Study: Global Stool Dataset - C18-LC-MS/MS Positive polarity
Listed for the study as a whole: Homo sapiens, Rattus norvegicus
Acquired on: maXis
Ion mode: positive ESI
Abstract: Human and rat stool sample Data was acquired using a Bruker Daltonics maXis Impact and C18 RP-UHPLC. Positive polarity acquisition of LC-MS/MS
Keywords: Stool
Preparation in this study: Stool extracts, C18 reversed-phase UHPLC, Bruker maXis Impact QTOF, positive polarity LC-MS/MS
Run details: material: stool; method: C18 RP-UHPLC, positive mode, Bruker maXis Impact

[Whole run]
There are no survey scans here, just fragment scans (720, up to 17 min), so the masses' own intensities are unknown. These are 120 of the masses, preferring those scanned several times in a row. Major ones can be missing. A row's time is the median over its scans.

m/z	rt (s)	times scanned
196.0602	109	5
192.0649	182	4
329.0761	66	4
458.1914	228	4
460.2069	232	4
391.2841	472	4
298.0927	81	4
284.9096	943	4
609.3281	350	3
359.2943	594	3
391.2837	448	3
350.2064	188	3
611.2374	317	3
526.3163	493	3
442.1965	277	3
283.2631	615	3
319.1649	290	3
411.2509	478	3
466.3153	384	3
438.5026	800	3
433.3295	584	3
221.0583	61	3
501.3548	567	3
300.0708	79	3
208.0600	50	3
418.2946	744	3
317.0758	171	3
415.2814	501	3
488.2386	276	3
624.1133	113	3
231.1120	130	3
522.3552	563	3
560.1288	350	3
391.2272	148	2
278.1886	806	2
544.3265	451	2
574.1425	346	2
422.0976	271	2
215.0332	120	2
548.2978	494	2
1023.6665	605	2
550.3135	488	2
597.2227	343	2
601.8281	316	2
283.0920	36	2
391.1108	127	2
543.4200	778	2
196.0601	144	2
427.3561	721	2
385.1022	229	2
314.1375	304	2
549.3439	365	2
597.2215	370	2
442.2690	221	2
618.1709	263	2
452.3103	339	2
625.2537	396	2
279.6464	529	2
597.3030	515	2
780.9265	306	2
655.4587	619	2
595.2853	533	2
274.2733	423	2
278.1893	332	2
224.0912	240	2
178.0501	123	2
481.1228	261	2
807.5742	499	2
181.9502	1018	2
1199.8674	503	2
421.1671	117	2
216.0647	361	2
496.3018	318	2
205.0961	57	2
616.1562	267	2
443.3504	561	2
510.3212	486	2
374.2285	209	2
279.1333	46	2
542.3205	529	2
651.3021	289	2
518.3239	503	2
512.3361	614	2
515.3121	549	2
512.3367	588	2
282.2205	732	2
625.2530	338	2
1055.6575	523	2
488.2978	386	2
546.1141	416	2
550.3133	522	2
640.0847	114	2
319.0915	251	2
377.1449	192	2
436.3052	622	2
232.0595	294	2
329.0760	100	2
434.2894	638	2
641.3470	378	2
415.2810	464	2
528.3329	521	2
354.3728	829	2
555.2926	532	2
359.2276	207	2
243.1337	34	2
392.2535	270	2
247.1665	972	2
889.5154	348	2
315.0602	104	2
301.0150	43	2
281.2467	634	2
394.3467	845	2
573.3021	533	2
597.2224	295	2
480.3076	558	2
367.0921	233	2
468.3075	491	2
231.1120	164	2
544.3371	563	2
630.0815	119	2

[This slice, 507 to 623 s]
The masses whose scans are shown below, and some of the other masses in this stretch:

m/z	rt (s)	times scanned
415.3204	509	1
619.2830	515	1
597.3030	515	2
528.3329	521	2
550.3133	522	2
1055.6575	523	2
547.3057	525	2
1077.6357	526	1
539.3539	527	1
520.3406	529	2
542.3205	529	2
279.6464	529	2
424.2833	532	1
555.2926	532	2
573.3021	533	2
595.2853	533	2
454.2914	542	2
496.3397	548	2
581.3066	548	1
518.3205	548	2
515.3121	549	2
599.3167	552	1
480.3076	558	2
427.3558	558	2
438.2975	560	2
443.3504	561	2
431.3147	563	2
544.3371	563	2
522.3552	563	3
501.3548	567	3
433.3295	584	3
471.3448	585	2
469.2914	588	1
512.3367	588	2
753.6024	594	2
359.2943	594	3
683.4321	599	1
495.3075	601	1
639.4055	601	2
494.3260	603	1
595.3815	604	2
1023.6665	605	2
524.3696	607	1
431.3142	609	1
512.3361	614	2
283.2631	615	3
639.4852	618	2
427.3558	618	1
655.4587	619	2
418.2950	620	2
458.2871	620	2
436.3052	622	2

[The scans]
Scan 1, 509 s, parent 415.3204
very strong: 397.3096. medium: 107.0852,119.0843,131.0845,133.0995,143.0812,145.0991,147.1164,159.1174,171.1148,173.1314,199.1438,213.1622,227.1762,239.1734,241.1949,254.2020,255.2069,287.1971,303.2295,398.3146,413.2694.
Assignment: Likely trihydroxycholestanoic acid, CC(CCCC(C)C1CCC2C3C(O)CC4CC(O)CCC4(C)C3CC(O)C12C)C(=O)O or a close isomer (C27H46O5, [M+H-2H2O]+). Confidence 0.74. Likely class: Steroids and steroid derivatives.
Possible structures for C27H46O5 [M+H-2H2O]+ (probability):
- trihydroxycholestanoic acid, CC(CCCC(C)C1CCC2C3C(O)CC4CC(O)CCC4(C)C3CC(O)C12C)C(=O)O (0.21)
- CC(CCCC(C)C1CC(O)C2C3C(O)CC4CC(O)CCC4(C)C3CCC12C)C(=O)O (0.04)
- CCC1C(O)C2C(CC(O)C3(C)C(C(C)CC(C)C(=O)O)CCC23)C2(C)CCC(O)CC12 (0.03)
- none of these (0.72)
Peak formulas, by exact mass:
- m/z 397.3096 C27H41O2+ (H2O lost)
- m/z 303.2295 C20H31O2+
- m/z 254.2020 C19H26+•
- m/z 241.1949 C18H25+
- m/z 213.1622 C16H21+
- m/z 173.1314 C13H17+
- m/z 147.1164 C11H15+
- m/z 133.0995 C10H13+
- m/z 131.0845 C10H11+
- m/z 119.0843 C9H11+
- m/z 107.0852 C8H11+

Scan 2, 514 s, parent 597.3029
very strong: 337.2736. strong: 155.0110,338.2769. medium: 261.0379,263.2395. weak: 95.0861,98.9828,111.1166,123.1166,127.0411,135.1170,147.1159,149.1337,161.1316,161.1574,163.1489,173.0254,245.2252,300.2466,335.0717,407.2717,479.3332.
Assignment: Tentatively the lipid LPI 18:2 (C27H49O12P, [M+H]+). Confidence 0.63.
Peak formulas, by exact mass:
- m/z 407.2717 C24H40O3P+
- m/z 337.2736 C21H37O3+
- m/z 335.0717 C9H20O11P+
- m/z 261.0379 C13H9O6+
- m/z 245.2252 C18H29+
- m/z 161.1316 C12H17+
- m/z 147.1159 C11H15+
- m/z 135.1170 C10H15+
- m/z 123.1166 C9H15+
- m/z 111.1166 C8H15+
- m/z 98.9828 H4O4P+
- m/z 95.0861 C7H11+

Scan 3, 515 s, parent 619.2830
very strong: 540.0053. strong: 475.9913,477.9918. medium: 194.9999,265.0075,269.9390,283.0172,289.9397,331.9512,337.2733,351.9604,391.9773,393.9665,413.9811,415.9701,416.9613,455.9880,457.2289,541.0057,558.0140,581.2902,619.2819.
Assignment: Elutes with scan 2, and the two masses fit one molecule, C27H49O12P, as [M+H]+ there and [M+Na]+ here. The ion is then C27H49NaO12P+.

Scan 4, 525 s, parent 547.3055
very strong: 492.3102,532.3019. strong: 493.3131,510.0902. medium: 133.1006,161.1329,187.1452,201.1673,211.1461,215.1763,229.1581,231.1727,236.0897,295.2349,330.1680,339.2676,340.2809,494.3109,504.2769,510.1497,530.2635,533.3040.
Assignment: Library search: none. No confident formula. Fragments with one fitting formula: 161.1329 C12H17+, 133.1006 C10H13+.

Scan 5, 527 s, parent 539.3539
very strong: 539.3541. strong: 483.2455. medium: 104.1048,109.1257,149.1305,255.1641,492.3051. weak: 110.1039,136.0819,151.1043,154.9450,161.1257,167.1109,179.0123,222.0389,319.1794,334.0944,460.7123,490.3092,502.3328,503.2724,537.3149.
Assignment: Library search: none. No confident formula.

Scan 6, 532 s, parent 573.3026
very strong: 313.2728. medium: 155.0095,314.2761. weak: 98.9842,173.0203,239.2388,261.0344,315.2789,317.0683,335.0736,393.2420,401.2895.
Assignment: Probably LPI 16:0, C25H49O12P, as [M+H]+. Confidence 0.88.
Peak formulas, by exact mass:
- m/z 335.0736 C9H20O11P+
- m/z 313.2728 C19H37O3+
- m/z 173.0203 C3H10O6P+
- m/z 155.0095 C3H8O5P+

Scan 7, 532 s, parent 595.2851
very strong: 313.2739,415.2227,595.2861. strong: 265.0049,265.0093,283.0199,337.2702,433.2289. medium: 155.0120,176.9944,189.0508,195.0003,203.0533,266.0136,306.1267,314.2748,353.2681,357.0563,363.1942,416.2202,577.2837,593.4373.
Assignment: Elutes with scan 6, and the two masses fit one molecule, C25H49O12P, as [M+H]+ there and [M+Na]+ here. Tentatively the lipid LPI 16:0 (C25H49O12P, [M+Na]+). Confidence 0.59.
Peak formulas, by exact mass:
- m/z 595.2861 C25H49NaO12P+ (precursor)
- m/z 433.2289 C19H39NaO7P+
- m/z 415.2227 C19H37NaO6P+
- m/z 353.2681 C21H37O4+
- m/z 313.2739 C19H37O3+
- m/z 203.0533 C8H11O6+

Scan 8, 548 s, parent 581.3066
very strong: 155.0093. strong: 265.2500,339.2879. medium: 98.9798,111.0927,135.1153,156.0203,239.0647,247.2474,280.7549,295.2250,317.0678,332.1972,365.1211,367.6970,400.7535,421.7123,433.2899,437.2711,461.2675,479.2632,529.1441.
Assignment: Best ion formula, uncertain: C27H50O11P+. Another ion of the same compound would help confirm this. Confidence 0.69.
Peak formulas, by exact mass:
- m/z 479.2632 C26H39O8+
- m/z 461.2675 C23H42O7P+
- m/z 365.1211 C11H26O11P+
- m/z 339.2879 C21H39O3+
- m/z 295.2250 C18H31O3+
- m/z 265.2500 C18H33O+
- m/z 155.0093 C3H8O5P+
- m/z 135.1153 C10H15+

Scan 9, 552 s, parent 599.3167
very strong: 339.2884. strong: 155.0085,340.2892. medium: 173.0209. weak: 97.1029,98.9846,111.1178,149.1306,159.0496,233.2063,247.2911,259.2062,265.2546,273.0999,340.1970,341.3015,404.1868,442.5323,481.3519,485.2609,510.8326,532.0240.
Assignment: Probably LPI 18:1, C27H51O12P, as [M+H]+. Confidence 0.76.
Peak formulas, by exact mass:
- m/z 485.2609 C25H42O7P+
- m/z 341.3015 C21H41O3+
- m/z 339.2884 C21H39O3+
- m/z 259.2062 C18H27O+
- m/z 173.0209 C3H10O6P+
- m/z 98.9846 H4O4P+

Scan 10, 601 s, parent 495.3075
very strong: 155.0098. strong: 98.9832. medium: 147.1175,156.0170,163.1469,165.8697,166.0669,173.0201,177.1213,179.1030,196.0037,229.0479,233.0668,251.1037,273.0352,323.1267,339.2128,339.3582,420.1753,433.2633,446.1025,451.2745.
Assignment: Ion formula C24H48O8P+; adduct and structure open. This scan alone may not settle the call.

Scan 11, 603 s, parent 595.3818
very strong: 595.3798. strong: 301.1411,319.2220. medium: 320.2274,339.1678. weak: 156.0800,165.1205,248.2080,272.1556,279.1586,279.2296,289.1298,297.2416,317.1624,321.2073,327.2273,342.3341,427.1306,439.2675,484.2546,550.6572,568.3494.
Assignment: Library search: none. No confident formula. Fragments with one fitting formula: 156.0800 C11H10N+.

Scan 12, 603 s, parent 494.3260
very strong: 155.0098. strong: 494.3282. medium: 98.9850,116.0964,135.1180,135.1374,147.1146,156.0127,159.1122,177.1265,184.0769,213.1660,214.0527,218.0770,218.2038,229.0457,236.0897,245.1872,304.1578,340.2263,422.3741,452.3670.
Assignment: Best ion formula, uncertain: C28H48NO4S+. This scan alone may not settle the call. Much of the strong signal is not assigned to this ion.

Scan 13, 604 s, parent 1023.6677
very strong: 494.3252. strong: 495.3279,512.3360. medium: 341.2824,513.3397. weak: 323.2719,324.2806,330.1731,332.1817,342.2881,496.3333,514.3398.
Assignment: Best ion formula, uncertain: C62H91N2O10+. Confidence 0.90. Likely class: Steroids and steroid derivatives.
Peak formulas, by exact mass:
- m/z 512.3360 C31H46NO5+
- m/z 494.3252 C31H44NO4+
- m/z 341.2824 C24H37O+
- m/z 323.2719 C24H35+

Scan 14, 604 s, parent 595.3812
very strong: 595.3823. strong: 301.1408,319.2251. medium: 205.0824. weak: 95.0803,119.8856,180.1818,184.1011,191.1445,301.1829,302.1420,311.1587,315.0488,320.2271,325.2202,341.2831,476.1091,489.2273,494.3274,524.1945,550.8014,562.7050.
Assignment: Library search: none. No confident formula.

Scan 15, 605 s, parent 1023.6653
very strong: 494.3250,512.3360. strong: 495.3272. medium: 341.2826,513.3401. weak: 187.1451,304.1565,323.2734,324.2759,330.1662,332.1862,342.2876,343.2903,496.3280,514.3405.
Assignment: Best ion formula, uncertain: C62H91N2O10+. Confidence 0.90. Likely class: Steroids and steroid derivatives.
Peak formulas, by exact mass:
- m/z 512.3360 C31H46NO5+
- m/z 494.3250 C31H44NO4+
- m/z 341.2826 C24H37O+
- m/z 323.2734 C24H35+

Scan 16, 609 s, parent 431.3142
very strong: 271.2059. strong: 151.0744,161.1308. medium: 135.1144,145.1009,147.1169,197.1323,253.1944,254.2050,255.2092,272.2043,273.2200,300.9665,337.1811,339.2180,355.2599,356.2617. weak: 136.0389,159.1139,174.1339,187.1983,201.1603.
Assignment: C27H43O4+; most likely C27H42O4 as [M+H]+. No structure assigned. Confidence 0.78.
Peak formulas, by exact mass:
- m/z 355.2599 C24H35O2+ (C3H8O2 lost)
- m/z 273.2200 C19H29O+
- m/z 271.2059 C19H27O+
- m/z 255.2092 C19H27+
- m/z 253.1944 C19H25+
- m/z 197.1323 C15H17+
- m/z 161.1308 C12H17+
- m/z 151.0744 C9H11O2+
- m/z 147.1169 C11H15+
- m/z 145.1009 C11H13+

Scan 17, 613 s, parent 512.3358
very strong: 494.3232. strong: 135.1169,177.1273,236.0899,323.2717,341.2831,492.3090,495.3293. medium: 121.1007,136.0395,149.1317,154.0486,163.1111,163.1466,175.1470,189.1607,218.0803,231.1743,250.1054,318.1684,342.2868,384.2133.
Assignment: Best ion formula, uncertain: C31H46NO5+. Confidence 0.54.
Peak formulas, by exact mass:
- m/z 495.3293 C31H45NO4+•
- m/z 494.3232 C31H44NO4+ (H2O lost)
- m/z 384.2133 C23H30NO4+
- m/z 341.2831 C24H37O+
- m/z 323.2717 C24H35+
- m/z 318.1684 C18H24NO4+
- m/z 250.1054 C13H16NO4+
- m/z 236.0899 C12H14NO4+
- m/z 231.1743 C16H23O+
- m/z 218.0803 C12H12NO3+
- m/z 177.1273 C12H17O+
- m/z 175.1470 C13H19+
- m/z 163.1466 C12H19+
- m/z 163.1111 C11H15O+
- m/z 154.0486 C7H8NO3+
- m/z 149.1317 C11H17+
- m/z 136.0395 C7H6NO2+
- m/z 135.1169 C10H15+
- m/z 121.1007 C9H13+

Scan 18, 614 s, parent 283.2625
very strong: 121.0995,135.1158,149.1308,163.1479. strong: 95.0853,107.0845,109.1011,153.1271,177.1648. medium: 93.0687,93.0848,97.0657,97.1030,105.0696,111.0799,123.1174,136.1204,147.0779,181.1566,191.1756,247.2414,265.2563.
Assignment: Best ion formula, uncertain: C18H35O2+. Another ion of the same compound would help confirm this.

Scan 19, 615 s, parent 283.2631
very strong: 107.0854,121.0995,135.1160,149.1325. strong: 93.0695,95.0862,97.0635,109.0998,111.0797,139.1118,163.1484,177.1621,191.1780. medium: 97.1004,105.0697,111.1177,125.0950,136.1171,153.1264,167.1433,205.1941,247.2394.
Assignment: Ion formula C18H35O2+; adduct and structure open. May be an in-source fragment. Confidence 1.00.
Peak formulas, by exact mass:
- m/z 247.2394 C18H31+ (2 H2O lost)
- m/z 205.1941 C15H25+
- m/z 167.1433 C11H19O+
- m/z 153.1264 C10H17O+
- m/z 149.1325 C11H17+
- m/z 139.1118 C9H15O+
- m/z 135.1160 C10H15+
- m/z 125.0950 C8H13O+
- m/z 111.0797 C7H11O+
- m/z 109.0998 C8H13+
- m/z 107.0854 C8H11+
- m/z 105.0697 C8H9+
- m/z 97.1004 C7H13+
- m/z 97.0635 C6H9O+
- m/z 95.0862 C7H11+
- m/z 93.0695 C7H9+

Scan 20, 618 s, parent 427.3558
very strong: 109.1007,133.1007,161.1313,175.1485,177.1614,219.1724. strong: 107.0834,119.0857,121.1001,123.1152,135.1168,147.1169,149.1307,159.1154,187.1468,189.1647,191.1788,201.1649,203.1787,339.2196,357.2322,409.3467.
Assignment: Ion formula C29H47O2+; adduct and structure open. Confidence 1.00.
Peak formulas, by exact mass:
- m/z 409.3467 C29H45O+ (H2O lost)
- m/z 219.1724 C15H23O+
- m/z 203.1787 C15H23+
- m/z 191.1788 C14H23+
- m/z 187.1468 C14H19+
- m/z 175.1485 C13H19+
- m/z 161.1313 C12H17+
- m/z 159.1154 C12H15+
- m/z 149.1307 C11H17+
- m/z 147.1169 C11H15+
- m/z 135.1168 C10H15+
- m/z 133.1007 C10H13+
- m/z 123.1152 C9H15+
- m/z 121.1001 C9H13+
- m/z 119.0857 C9H11+
- m/z 109.1007 C8H13+

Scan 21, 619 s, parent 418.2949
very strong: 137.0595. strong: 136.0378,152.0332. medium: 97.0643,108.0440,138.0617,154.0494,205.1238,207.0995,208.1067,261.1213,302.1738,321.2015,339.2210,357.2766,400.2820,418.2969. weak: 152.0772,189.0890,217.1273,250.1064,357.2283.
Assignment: Tentatively the lipid FA 18:1 amide of 5-aminosalicylic acid (C25H39NO4, [M+H]+). Confidence 0.62.
Peak formulas, by exact mass:
- m/z 418.2969 C25H40NO4+ (precursor)
- m/z 400.2820 C25H38NO3+ (H2O lost)
- m/z 357.2766 C24H37O2+ (CH3NO2 lost)
- m/z 302.1738 C18H24NO3+
- m/z 250.1064 C13H16NO4+
- m/z 207.0995 C12H15O3+
- m/z 189.0890 C12H13O2+
- m/z 154.0494 C7H8NO3+
- m/z 152.0332 C7H6NO3+
- m/z 137.0595 C8H9O2+
- m/z 136.0378 C7H6NO2+
- m/z 108.0440 C6H6NO+
- m/z 97.0643 C6H9O+

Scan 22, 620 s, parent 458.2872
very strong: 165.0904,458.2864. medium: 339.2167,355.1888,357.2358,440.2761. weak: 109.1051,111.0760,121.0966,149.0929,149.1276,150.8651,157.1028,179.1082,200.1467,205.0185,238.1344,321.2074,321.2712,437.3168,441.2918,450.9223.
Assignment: C25H41NNaO5+; most likely C25H41NO5 as [M+Na]+. No structure assigned. Confidence 0.89. Likely class: Benzene and substituted derivatives. Another ion of the same compound would help confirm this.
Peak formulas, by exact mass:
- m/z 458.2864 C25H41NNaO5+ (precursor)
- m/z 440.2761 C25H39NNaO4+ (H2O lost)
- m/z 339.2167 C19H31O5+
- m/z 165.0904 C10H13O2+
- m/z 149.0929 C8H14NaO+

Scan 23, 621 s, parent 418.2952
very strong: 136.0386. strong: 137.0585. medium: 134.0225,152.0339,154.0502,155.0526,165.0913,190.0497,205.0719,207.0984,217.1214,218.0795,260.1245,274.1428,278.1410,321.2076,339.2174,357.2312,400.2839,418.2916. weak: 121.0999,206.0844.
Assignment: Probably FA 18:1 amide of 5-aminosalicylic acid, C25H39NO4, as [M+H]+. Confidence 0.75.
Peak formulas, by exact mass:
- m/z 418.2916 C25H40NO4+ (precursor)
- m/z 400.2839 C25H38NO3+ (H2O lost)
- m/z 339.2174 C22H29NO2+•
- m/z 321.2076 C22H27NO+•
- m/z 274.1428 C16H20NO3+
- m/z 218.0795 C12H12NO3+
- m/z 217.1214 C14H17O2+
- m/z 205.0719 C11H11NO3+•
- m/z 190.0497 C10H8NO3+
- m/z 165.0913 C10H13O2+
- m/z 154.0502 C7H8NO3+
- m/z 152.0339 C7H6NO3+
- m/z 137.0585 C8H9O2+
- m/z 136.0386 C7H6NO2+
- m/z 134.0225 C7H4NO2+
- m/z 121.0999 C9H13+

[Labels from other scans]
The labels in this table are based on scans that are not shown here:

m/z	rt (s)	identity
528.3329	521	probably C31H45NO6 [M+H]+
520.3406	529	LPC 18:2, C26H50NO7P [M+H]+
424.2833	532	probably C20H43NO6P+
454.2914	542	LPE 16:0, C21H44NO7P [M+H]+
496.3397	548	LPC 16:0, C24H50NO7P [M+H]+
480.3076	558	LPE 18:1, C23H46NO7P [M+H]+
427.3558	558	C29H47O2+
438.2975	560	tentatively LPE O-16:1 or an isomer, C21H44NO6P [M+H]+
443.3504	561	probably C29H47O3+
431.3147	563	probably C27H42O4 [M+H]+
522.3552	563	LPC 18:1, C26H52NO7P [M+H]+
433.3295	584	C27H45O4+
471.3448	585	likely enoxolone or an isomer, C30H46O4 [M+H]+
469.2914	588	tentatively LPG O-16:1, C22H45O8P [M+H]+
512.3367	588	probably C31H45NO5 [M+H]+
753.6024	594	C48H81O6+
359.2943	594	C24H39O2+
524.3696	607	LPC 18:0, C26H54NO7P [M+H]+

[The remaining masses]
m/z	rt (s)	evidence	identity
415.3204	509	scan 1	likely trihydroxycholestanoic acid or an isomer, C27H46O5 [M+H-2H2O]+
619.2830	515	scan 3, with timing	probably [M+Na]+ of the molecule that gives 597.3030 (tentatively LPI 18:2)
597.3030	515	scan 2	tentatively LPI 18:2, C27H49O12P [M+H]+
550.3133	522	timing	probably [M+Na]+ of the molecule that gives 528.3329 (C31H45NO6)
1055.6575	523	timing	probably [2M+H]+ of the molecule that gives 528.3329 (C31H45NO6)
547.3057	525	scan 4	unassigned
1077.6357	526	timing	probably [2M+Na]+ of the molecule that gives 528.3329 (C31H45NO6)
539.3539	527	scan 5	unassigned
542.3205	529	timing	probably [M+Na]+ of the molecule that gives 520.3406 (LPC 18:2)
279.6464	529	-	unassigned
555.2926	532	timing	probably [M+H-H2O]+ of the molecule that gives 573.3021 (likely LPI 16:0)
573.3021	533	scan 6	likely LPI 16:0, C25H49O12P [M+H]+
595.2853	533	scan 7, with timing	probably [M+Na]+ of the molecule that gives 573.3021 (likely LPI 16:0)
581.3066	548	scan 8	tentatively C27H50O11P+
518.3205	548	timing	probably [M+Na]+ of the molecule that gives 496.3397 (LPC 16:0)
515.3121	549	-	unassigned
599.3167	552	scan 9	likely LPI 18:1, C27H51O12P [M+H]+
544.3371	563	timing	probably [M+Na]+ of the molecule that gives 522.3552 (LPC 18:1)
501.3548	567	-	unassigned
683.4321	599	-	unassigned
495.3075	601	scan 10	probably C24H48O8P+
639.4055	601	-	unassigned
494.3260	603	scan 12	tentatively C28H48NO4S+ (the spectrum may be mixed)
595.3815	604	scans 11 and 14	unassigned
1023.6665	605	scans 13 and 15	tentatively C62H91N2O10+
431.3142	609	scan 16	probably C27H42O4 [M+H]+
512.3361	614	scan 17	tentatively C31H46NO5+
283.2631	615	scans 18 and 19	tentatively C18H35O2+
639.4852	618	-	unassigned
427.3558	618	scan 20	C29H47O2+
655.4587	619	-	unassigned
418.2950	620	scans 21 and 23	likely FA 18:1 amide of 5-aminosalicylic acid, C25H39NO4 [M+H]+
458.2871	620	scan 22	probably C25H41NO5 [M+Na]+
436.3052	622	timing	probably [M+H]+ of the molecule that gives 458.2871 (C25H41NO5)

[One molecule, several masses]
- At 515 s, 2 masses probably come from one molecule, tentatively LPI 18:2 (C27H49O12P): 597.3030 [M+H]+ and 619.2830 [M+Na]+.
- At 521 s, 4 masses probably come from one molecule, C31H45NO6: 528.3329 [M+H]+, 550.3133 [M+Na]+, 1055.6575 [2M+H]+ and 1077.6357 [2M+Na]+.
- At 529 s, 2 masses probably come from one molecule, LPC 18:2 (C26H50NO7P): 520.3406 [M+H]+ and 542.3205 [M+Na]+.
- At 533 s, 3 masses probably come from one molecule, likely LPI 16:0 (C25H49O12P): 573.3021 [M+H]+, 595.2853 [M+Na]+ and 555.2926 [M+H-H2O]+.
- At 548 s, 2 masses probably come from one molecule, LPC 16:0 (C24H50NO7P): 496.3397 [M+H]+ and 518.3205 [M+Na]+.
- At 563 s, 2 masses probably come from one molecule, LPC 18:1 (C26H52NO7P): 522.3552 [M+H]+ and 544.3371 [M+Na]+.
- At 620 s, 2 masses probably come from one molecule, C25H41NO5: 458.2871 [M+Na]+ and 436.3052 [M+H]+.